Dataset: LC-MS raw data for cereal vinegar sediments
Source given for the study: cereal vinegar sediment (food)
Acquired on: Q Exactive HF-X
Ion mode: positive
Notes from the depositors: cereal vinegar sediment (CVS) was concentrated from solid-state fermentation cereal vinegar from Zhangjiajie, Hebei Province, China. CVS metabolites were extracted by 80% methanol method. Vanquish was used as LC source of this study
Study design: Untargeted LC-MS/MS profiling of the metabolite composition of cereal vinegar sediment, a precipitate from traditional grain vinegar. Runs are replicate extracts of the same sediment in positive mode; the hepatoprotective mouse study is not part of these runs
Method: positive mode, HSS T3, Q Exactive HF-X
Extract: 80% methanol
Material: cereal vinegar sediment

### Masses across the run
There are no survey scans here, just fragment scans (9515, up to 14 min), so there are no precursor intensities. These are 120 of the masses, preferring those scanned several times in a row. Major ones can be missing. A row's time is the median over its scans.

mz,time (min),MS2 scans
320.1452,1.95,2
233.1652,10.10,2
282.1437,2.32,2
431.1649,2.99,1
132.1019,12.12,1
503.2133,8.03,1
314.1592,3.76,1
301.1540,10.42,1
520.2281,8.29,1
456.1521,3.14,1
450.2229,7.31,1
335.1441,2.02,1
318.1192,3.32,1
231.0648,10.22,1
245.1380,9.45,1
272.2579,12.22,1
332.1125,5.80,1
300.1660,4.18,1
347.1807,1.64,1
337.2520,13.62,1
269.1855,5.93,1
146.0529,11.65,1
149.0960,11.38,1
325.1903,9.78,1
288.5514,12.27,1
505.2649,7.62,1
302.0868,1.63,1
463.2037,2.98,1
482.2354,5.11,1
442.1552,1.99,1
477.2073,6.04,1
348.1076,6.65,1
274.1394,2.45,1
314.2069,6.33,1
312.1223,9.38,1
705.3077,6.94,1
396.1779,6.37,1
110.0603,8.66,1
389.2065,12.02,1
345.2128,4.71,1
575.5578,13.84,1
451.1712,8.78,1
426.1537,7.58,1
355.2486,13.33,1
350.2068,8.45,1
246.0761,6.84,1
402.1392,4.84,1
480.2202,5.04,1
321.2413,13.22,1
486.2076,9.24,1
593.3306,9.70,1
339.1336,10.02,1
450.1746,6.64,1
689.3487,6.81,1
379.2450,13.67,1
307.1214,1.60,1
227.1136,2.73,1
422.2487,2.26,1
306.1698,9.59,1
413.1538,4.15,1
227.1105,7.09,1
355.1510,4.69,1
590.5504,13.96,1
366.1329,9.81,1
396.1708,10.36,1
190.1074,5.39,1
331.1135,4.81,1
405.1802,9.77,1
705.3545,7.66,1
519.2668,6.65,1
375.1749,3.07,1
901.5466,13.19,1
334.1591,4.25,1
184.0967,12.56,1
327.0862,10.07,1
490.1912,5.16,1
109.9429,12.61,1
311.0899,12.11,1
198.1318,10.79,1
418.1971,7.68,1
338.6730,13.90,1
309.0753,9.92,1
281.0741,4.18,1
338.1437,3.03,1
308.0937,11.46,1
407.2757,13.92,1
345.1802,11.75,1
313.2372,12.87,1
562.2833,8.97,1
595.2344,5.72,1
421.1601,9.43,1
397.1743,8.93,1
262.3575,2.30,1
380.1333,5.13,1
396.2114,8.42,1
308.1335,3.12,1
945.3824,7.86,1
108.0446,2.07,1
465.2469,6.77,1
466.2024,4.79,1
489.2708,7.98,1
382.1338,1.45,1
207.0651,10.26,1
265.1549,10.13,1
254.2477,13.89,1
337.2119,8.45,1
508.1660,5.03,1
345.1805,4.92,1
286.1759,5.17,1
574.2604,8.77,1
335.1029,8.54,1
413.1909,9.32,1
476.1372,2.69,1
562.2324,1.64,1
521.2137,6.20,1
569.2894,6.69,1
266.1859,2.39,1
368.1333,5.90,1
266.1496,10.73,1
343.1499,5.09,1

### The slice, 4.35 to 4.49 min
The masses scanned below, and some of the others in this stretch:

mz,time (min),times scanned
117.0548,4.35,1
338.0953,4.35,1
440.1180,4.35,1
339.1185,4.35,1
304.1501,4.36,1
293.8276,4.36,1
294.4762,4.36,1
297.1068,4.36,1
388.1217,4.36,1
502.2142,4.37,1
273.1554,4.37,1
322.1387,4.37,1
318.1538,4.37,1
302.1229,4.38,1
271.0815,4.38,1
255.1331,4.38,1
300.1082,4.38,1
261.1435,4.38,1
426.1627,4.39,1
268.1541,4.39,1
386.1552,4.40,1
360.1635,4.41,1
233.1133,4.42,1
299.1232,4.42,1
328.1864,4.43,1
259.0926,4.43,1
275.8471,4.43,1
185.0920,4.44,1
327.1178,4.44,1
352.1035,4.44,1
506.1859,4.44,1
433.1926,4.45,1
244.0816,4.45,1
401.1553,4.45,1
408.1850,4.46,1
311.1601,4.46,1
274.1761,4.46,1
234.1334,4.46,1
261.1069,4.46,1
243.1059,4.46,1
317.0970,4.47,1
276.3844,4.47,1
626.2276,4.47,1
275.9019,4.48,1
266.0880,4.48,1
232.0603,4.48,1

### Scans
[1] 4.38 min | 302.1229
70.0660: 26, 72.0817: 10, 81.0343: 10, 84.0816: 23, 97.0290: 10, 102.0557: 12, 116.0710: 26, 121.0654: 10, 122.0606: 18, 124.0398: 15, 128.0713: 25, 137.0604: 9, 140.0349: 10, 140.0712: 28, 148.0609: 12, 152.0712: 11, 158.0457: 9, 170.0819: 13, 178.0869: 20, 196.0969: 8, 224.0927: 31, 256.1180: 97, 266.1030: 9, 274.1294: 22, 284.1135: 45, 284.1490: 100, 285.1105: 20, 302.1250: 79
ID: Composition C13H20NO7+; not identified further. Class: Carboxylic acids and derivatives.
Peaks: 302.1250 C13H20NO7+ precursor; 284.1135 C13H18NO6+ (loss of H2O); 274.1294 C12H20NO6+ (loss of CO); 266.1030 C13H16NO5+ (loss of 2 H2O); 224.0927 C11H14NO4+ (loss of C2H6O3); 196.0969 C10H14NO3+; 178.0869 C10H12NO2+; 170.0819 C8H12NO3+; 158.0457 C6H8NO4+; 152.0712 C8H10NO2+; 148.0609 C5H10NO4+; 140.0712 C7H10NO2+; 140.0349 C6H6NO3+; 137.0604 C8H9O2+; 128.0713 C6H10NO2+; 124.0398 C6H6NO2+; 122.0606 C7H8NO+; 121.0654 C8H9O+; 116.0710 C5H10NO2+; 102.0557 C4H8NO2+; 97.0290 C5H5O2+; 84.0816 C5H10N+; 81.0343 C5H5O+; 72.0817 C4H10N+; 70.0660 C4H8N+

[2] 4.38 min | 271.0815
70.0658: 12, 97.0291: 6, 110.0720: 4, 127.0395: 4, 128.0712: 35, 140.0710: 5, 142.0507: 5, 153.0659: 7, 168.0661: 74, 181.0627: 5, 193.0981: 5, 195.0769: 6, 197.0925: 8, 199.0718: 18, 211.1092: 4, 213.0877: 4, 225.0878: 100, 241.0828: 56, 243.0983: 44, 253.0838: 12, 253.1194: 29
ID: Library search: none. No confident formula. By mass alone: 168.0661 C8H10NO3+, 128.0712 C6H10NO2+, 97.0291 C5H5O2+, 70.0658 C4H8N+.

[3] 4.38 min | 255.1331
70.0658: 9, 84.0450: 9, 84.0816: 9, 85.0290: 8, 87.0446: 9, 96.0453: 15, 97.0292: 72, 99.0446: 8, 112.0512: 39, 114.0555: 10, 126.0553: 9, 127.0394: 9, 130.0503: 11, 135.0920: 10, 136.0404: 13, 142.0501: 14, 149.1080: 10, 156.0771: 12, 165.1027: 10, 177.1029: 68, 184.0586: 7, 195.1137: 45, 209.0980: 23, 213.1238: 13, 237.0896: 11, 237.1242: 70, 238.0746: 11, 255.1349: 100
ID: Tentative composition C12H19N2O4+. Another ion of the same compound would help confirm this.
Peaks: 255.1349 C12H19N2O4+ precursor; 237.1242 C12H17N2O3+ (loss of H2O); 213.1238 C10H17N2O3+ (loss of C2H2O); 195.1137 C10H15N2O2+ (loss of C2H4O2); 177.1029 C10H13N2O+ (loss of C2H6O3); 165.1027 C9H13N2O+ (loss of C3H6O3); 149.1080 C9H13N2+; 142.0501 C6H8NO3+; 136.0404 C7H6NO2+; 135.0920 C8H11N2+; 130.0503 C5H8NO3+; 127.0394 C6H7O3+; 126.0553 C6H8NO2+; 99.0446 C5H7O2+; 97.0292 C5H5O2+; 96.0453 C5H6NO+; 87.0446 C4H7O2+; 85.0290 C4H5O2+; 84.0816 C5H10N+; 84.0450 C4H6NO+; 70.0658 C4H8N+

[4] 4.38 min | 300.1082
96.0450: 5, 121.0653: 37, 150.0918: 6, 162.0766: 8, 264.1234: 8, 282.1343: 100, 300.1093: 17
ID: Tentative composition C13H18NO7+. Another ion of the same compound would help confirm this. Much of the strong signal is not assigned to this ion.

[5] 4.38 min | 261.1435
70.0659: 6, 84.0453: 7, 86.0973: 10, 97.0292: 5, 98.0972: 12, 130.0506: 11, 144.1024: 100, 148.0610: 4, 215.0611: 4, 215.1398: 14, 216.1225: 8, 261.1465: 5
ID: Ion C11H21N2O5+, likely [M+H]+ of C11H20N2O5; structure open.
Peaks: 261.1465 C11H21N2O5+ precursor; 215.1398 C10H19N2O3+ (loss of CH2O2); 148.0610 C5H10NO4+; 144.1024 C7H14NO2+; 130.0506 C5H8NO3+; 98.0972 C6H12N+; 97.0292 C5H5O2+; 86.0973 C5H12N+; 84.0453 C4H6NO+; 70.0659 C4H8N+

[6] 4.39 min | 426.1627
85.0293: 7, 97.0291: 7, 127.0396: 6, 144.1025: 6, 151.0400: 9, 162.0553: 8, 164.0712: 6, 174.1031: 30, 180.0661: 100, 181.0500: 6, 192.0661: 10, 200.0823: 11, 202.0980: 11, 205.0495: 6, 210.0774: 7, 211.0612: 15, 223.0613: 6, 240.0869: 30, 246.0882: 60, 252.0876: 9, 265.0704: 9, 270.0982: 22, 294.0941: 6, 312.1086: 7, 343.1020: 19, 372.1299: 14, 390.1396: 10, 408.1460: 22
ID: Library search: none. No confident formula. By mass alone: 174.1031 C10H12N3+, 144.1025 C7H14NO2+, 127.0396 C6H7O3+, 97.0291 C5H5O2+, 85.0293 C4H5O2+.

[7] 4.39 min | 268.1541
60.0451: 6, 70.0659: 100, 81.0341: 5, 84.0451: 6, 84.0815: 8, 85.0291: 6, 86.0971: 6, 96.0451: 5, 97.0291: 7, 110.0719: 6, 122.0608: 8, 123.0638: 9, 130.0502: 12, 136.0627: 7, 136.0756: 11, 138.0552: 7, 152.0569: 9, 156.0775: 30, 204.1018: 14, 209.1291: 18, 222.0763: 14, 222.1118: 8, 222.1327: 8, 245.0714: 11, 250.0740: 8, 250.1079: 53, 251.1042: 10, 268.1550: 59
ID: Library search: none. No confident formula. By mass alone: 138.0552 C7H8NO2+, 136.0627 C5H6N5+, 130.0502 C5H8NO3+, 122.0608 C7H8NO+, 110.0719 C5H8N3+, 97.0291 C5H5O2+, 86.0971 C5H12N+, 85.0291 C4H5O2+, 84.0815 C5H10N+, 84.0451 C4H6NO+, 81.0341 C5H5O+, 70.0659 C4H8N+, 60.0451 C2H6NO+. Possible markers: 70.0659 (proline immonium).

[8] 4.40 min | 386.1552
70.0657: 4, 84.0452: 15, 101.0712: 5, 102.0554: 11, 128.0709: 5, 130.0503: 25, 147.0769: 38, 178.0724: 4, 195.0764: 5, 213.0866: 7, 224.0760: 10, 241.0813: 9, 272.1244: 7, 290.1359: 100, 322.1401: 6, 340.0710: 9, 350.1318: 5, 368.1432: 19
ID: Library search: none. Candidate ion formulas, none certain: C16H24N3O8+, score 0.62. Under C16H24N3O8+: fragment formulas: 322.1401 C15H20N3O5+, 290.1359 C11H20N3O6+, 272.1244 C11H18N3O5+, 195.0764 C9H11N2O3+, 178.0724 C6H12NO5+, 147.0769 C5H11N2O3+, 130.0503 C5H8NO3+, 128.0709 C6H10NO2+, 102.0554 C4H8NO2+, 101.0712 C4H9N2O+, 84.0452 C4H6NO+, 70.0657 C4H8N+.

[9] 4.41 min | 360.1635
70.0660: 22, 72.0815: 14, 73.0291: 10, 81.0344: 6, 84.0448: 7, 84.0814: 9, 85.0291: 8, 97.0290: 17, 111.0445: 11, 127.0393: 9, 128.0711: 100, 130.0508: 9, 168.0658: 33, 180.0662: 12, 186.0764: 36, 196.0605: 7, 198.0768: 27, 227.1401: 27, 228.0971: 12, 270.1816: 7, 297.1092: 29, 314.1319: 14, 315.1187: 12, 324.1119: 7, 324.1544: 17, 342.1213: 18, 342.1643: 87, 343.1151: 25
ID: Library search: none. No confident formula. By mass alone: 130.0508 C5H8NO3+, 128.0711 C6H10NO2+, 127.0393 C6H7O3+, 111.0445 C6H7O2+, 97.0290 C5H5O2+, 85.0291 C4H5O2+, 84.0814 C5H10N+, 84.0448 C4H6NO+, 81.0344 C5H5O+, 73.0291 C3H5O2+, 72.0815 C4H10N+, 70.0660 C4H8N+. Possible markers: 70.0660 (proline immonium).

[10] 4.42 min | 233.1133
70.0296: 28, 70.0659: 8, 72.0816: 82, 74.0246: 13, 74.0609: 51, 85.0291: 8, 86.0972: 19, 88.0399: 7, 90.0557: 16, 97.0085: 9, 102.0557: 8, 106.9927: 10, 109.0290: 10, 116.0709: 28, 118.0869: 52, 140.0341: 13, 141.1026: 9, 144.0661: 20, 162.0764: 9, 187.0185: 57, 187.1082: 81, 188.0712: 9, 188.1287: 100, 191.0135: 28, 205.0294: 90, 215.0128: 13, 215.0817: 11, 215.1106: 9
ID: Ion C9H17N2O5+, likely [M+H]+ of C9H16N2O5; structure open.
Peaks: 187.1082 C8H15N2O3+ (loss of CH2O2); 162.0764 C6H12NO4+ (loss of C3H5NO); 144.0661 C6H10NO3+ (loss of C3H7NO2); 141.1026 C7H13N2O+ (loss of C2H4O4); 140.0341 C6H6NO3+; 118.0869 C5H12NO2+; 116.0709 C5H10NO2+; 109.0290 C6H5O2+; 102.0557 C4H8NO2+; 90.0557 C3H8NO2+; 88.0399 C3H6NO2+; 86.0972 C5H12N+; 85.0291 C4H5O2+; 74.0609 C3H8NO+; 74.0246 C2H4NO2+; 72.0816 C4H10N+; 70.0659 C4H8N+; 70.0296 C3H4NO+

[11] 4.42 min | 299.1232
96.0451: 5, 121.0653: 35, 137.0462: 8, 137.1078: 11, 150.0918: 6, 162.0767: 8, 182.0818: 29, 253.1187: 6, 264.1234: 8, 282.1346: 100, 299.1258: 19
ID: Tentative composition C13H19N2O6+. Another ion of the same compound would help confirm this.

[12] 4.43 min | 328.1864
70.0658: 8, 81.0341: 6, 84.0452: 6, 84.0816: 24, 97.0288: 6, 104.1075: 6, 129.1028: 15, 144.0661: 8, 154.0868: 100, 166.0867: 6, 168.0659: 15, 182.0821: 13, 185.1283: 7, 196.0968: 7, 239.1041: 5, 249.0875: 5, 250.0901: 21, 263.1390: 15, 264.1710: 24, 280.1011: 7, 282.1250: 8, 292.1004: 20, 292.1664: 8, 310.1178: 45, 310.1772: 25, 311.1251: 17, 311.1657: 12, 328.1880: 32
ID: Tentative composition C15H26N3O5+.
Peaks: 328.1880 C15H26N3O5+ precursor; 310.1772 C15H24N3O4+ (loss of H2O); 292.1664 C15H22N3O3+ (loss of 2 H2O); 264.1710 C14H22N3O2+ (loss of CH2O2 + H2O); 239.1041 C11H15N2O4+ (loss of C4H11NO); 196.0968 C10H14NO3+; 182.0821 C9H12NO3+; 168.0659 C8H10NO3+; 166.0867 C9H12NO2+; 154.0868 C8H12NO2+; 144.0661 C6H10NO3+; 129.1028 C6H13N2O+; 104.1075 C5H14NO+; 97.0288 C5H5O2+; 84.0816 C5H10N+; 84.0452 C4H6NO+; 81.0341 C5H5O+; 70.0658 C4H8N+

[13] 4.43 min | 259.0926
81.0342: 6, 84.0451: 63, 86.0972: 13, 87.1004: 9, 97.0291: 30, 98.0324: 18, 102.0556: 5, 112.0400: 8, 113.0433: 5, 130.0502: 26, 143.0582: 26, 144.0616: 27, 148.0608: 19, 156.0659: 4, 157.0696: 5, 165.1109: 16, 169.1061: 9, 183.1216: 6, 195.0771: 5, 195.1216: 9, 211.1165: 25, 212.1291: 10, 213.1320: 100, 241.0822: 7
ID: Tentative composition C10H15N2O6+. A better scan would help confirm this.

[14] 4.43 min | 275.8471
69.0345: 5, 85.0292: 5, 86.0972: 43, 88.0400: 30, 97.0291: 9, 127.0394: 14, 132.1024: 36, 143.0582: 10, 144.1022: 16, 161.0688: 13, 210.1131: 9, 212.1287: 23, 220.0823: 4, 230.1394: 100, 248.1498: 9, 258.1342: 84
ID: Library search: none. No confident formula.

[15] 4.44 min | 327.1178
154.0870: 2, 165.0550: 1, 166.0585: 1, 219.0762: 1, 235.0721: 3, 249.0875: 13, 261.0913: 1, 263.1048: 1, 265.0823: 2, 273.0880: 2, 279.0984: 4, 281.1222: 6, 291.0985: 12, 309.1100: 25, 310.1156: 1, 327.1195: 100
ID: Tentative composition C14H19N2O7+.
Peaks: 327.1195 C14H19N2O7+ precursor; 309.1100 C14H17N2O6+ (loss of H2O); 291.0985 C14H15N2O5+ (loss of 2 H2O); 279.0984 C13H15N2O5+ (loss of CH4O2); 273.0880 C14H13N2O4+ (loss of 3 H2O); 265.0823 C12H13N2O5+ (loss of C2H6O2); 263.1048 C13H15N2O4+ (loss of CH2O2 + H2O); 249.0875 C12H13N2O4+ (loss of C2H6O3); 235.0721 C11H11N2O4+ (loss of C3H8O3); 165.0550 C9H9O3+; 154.0870 C8H12NO2+
Possible structures for C14H18N2O7 [M+H]+ (probability): 15% Humilixanthin, O=C(O)C1=CC(=CC=NC(CCCO)C(=O)O)CC(C(=O)O)N1; 85% not listed

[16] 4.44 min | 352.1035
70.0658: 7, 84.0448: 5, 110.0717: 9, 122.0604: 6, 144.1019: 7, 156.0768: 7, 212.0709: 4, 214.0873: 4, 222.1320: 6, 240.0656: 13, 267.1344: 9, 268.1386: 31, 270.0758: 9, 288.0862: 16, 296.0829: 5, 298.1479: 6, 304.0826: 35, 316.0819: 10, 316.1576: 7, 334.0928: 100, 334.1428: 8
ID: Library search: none. No confident formula. By mass alone: 122.0604 C7H8NO+, 110.0717 C5H8N3+, 84.0448 C4H6NO+, 70.0658 C4H8N+.

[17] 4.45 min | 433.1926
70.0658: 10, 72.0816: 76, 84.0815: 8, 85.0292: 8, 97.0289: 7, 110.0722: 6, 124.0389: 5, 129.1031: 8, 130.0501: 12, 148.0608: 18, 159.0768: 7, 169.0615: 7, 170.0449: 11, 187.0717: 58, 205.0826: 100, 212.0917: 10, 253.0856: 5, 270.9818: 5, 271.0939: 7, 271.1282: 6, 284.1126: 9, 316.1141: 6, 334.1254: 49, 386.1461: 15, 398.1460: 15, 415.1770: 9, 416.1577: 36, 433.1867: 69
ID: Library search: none. No confident formula. By mass alone: 169.0615 C7H9N2O3+, 159.0768 C6H11N2O3+, 130.0501 C5H8NO3+, 129.1031 C6H13N2O+, 110.0722 C5H8N3+, 97.0289 C5H5O2+, 85.0292 C4H5O2+, 84.0815 C5H10N+, 72.0816 C4H10N+, 70.0658 C4H8N+.

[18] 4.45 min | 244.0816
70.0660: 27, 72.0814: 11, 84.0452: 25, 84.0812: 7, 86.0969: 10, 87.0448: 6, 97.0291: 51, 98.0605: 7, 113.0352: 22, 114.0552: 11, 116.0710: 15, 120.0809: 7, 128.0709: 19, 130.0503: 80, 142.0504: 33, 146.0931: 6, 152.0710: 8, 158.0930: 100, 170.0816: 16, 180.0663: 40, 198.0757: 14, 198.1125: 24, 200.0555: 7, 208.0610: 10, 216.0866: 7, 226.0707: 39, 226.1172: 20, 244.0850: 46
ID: Ion C10H14NO6+, likely [M+H]+ of C10H13NO6; structure open.
Peaks: 244.0850 C10H14NO6+ precursor; 216.0866 C9H14NO5+ (loss of CO); 208.0610 C10H10NO4+ (loss of 2 H2O); 200.0555 C8H10NO5+ (loss of C2H4O); 180.0663 C9H10NO3+ (loss of CH2O2 + H2O); 170.0816 C8H12NO3+ (loss of C2H2O3); 152.0710 C8H10NO2+ (loss of C2H4O4); 142.0504 C6H8NO3+; 130.0503 C5H8NO3+; 128.0709 C6H10NO2+; 120.0809 C8H10N+; 116.0710 C5H10NO2+; 114.0552 C5H8NO2+; 98.0605 C5H8NO+; 97.0291 C5H5O2+; 87.0448 C4H7O2+; 84.0812 C5H10N+; 84.0452 C4H6NO+; 72.0814 C4H10N+; 70.0660 C4H8N+

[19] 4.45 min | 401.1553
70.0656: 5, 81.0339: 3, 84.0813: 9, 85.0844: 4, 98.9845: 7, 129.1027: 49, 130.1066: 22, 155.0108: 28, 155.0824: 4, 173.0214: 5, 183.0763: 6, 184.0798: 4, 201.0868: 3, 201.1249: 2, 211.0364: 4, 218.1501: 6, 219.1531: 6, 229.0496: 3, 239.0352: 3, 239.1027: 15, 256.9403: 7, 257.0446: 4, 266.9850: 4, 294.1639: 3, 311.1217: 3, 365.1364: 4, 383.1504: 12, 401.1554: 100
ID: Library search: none. No confident formula. Neutral losses: C6H10O5 to 239.1027. By mass alone: 155.0824 C7H11N2O2+, 129.1027 C6H13N2O+, 84.0813 C5H10N+, 81.0339 C5H5O+, 70.0656 C4H8N+. Possible markers: 84.0813 (lysine or pipecolate immonium).

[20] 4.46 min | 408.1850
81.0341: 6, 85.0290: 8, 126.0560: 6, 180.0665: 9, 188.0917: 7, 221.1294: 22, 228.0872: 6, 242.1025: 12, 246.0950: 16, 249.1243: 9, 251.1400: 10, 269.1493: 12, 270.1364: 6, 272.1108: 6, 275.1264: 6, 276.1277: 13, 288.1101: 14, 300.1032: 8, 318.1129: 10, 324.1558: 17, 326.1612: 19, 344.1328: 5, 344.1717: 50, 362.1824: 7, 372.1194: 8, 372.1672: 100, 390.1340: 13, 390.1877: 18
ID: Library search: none. No confident formula. Neutral losses: CH2O2 + H2O to 344.1717. By mass alone: 126.0560 C6H8NO2+, 85.0290 C4H5O2+, 81.0341 C5H5O+.

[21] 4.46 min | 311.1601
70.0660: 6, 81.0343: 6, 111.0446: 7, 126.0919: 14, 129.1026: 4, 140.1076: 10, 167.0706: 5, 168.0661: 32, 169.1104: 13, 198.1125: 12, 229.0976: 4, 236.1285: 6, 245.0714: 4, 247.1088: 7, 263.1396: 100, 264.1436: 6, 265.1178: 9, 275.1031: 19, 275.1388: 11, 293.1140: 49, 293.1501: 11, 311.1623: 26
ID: Tentative composition C15H23N2O5+. Another ion of the same compound would help confirm this.
Peaks: 311.1623 C15H23N2O5+ precursor; 293.1501 C15H21N2O4+ (loss of H2O); 263.1396 C14H19N2O3+ (loss of CH4O2); 247.1088 C13H15N2O3+; 236.1285 C13H18NO3+ (loss of C2H5NO2); 229.0976 C13H13N2O2+; 198.1125 C10H16NO3+; 168.0661 C8H10NO3+; 167.0706 C9H11O3+; 140.1076 C8H14NO+; 129.1026 C6H13N2O+; 126.0919 C7H12NO+; 111.0446 C6H7O2+; 81.0343 C5H5O+; 70.0660 C4H8N+

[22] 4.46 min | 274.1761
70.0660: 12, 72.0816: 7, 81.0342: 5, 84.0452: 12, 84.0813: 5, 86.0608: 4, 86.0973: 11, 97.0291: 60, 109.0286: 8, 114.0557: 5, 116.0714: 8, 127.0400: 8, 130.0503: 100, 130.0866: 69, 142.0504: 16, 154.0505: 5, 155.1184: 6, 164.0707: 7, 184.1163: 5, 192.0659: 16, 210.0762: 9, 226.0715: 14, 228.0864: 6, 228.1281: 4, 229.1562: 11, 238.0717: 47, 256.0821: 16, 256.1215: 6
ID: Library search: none. No confident formula. Neutral losses: CH3NO to 229.1562. By mass alone: 155.1184 C8H15N2O+, 142.0504 C6H8NO3+, 130.0866 C6H12NO2+, 130.0503 C5H8NO3+, 127.0400 C6H7O3+, 116.0714 C5H10NO2+, 109.0286 C6H5O2+, 97.0291 C5H5O2+, 86.0973 C5H12N+, 84.0452 C4H6NO+, 81.0342 C5H5O+, 72.0816 C4H10N+, 70.0660 C4H8N+.

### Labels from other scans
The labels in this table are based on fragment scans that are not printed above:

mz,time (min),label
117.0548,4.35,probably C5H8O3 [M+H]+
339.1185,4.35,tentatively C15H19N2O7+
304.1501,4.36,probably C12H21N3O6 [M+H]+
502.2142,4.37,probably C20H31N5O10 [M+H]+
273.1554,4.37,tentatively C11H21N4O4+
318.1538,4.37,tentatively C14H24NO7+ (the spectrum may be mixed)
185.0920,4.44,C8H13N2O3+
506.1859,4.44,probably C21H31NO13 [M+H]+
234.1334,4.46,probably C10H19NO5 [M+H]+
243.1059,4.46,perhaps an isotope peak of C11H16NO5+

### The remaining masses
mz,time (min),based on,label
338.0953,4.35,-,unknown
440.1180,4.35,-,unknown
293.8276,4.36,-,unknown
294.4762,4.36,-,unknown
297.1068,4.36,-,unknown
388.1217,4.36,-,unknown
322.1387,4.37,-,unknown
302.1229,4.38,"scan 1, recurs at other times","C13H20NO7+ (perhaps background, or a peak's tail)"
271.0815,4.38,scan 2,unknown
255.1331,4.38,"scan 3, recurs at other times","tentatively C12H19N2O4+ (perhaps background, or a peak's tail)"
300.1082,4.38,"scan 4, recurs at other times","tentatively C13H18NO7+ (the spectrum may be mixed) (perhaps background, or a peak's tail)"
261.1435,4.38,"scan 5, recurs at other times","probably C11H20N2O5 [M+H]+ (perhaps background, or a peak's tail)"
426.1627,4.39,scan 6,unknown
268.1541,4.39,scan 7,unknown
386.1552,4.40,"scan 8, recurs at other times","unknown (perhaps background, or a peak's tail)"
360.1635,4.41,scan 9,unknown
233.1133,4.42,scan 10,probably C9H16N2O5 [M+H]+
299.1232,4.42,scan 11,tentatively C13H19N2O6+
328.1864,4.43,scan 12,tentatively C15H26N3O5+
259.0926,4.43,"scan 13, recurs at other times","tentatively C10H15N2O6+ (perhaps background, or a peak's tail)"
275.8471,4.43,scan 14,unknown
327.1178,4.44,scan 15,tentatively C14H19N2O7+
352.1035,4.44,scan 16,unknown
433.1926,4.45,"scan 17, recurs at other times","unknown (perhaps background, or a peak's tail)"
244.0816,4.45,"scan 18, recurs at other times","probably C10H13NO6 [M+H]+ (perhaps background, or a peak's tail)"
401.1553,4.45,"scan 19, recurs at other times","unknown (perhaps background, or a peak's tail)"
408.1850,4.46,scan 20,unknown
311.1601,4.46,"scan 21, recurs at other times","tentatively C15H23N2O5+ (perhaps background, or a peak's tail)"
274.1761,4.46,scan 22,unknown
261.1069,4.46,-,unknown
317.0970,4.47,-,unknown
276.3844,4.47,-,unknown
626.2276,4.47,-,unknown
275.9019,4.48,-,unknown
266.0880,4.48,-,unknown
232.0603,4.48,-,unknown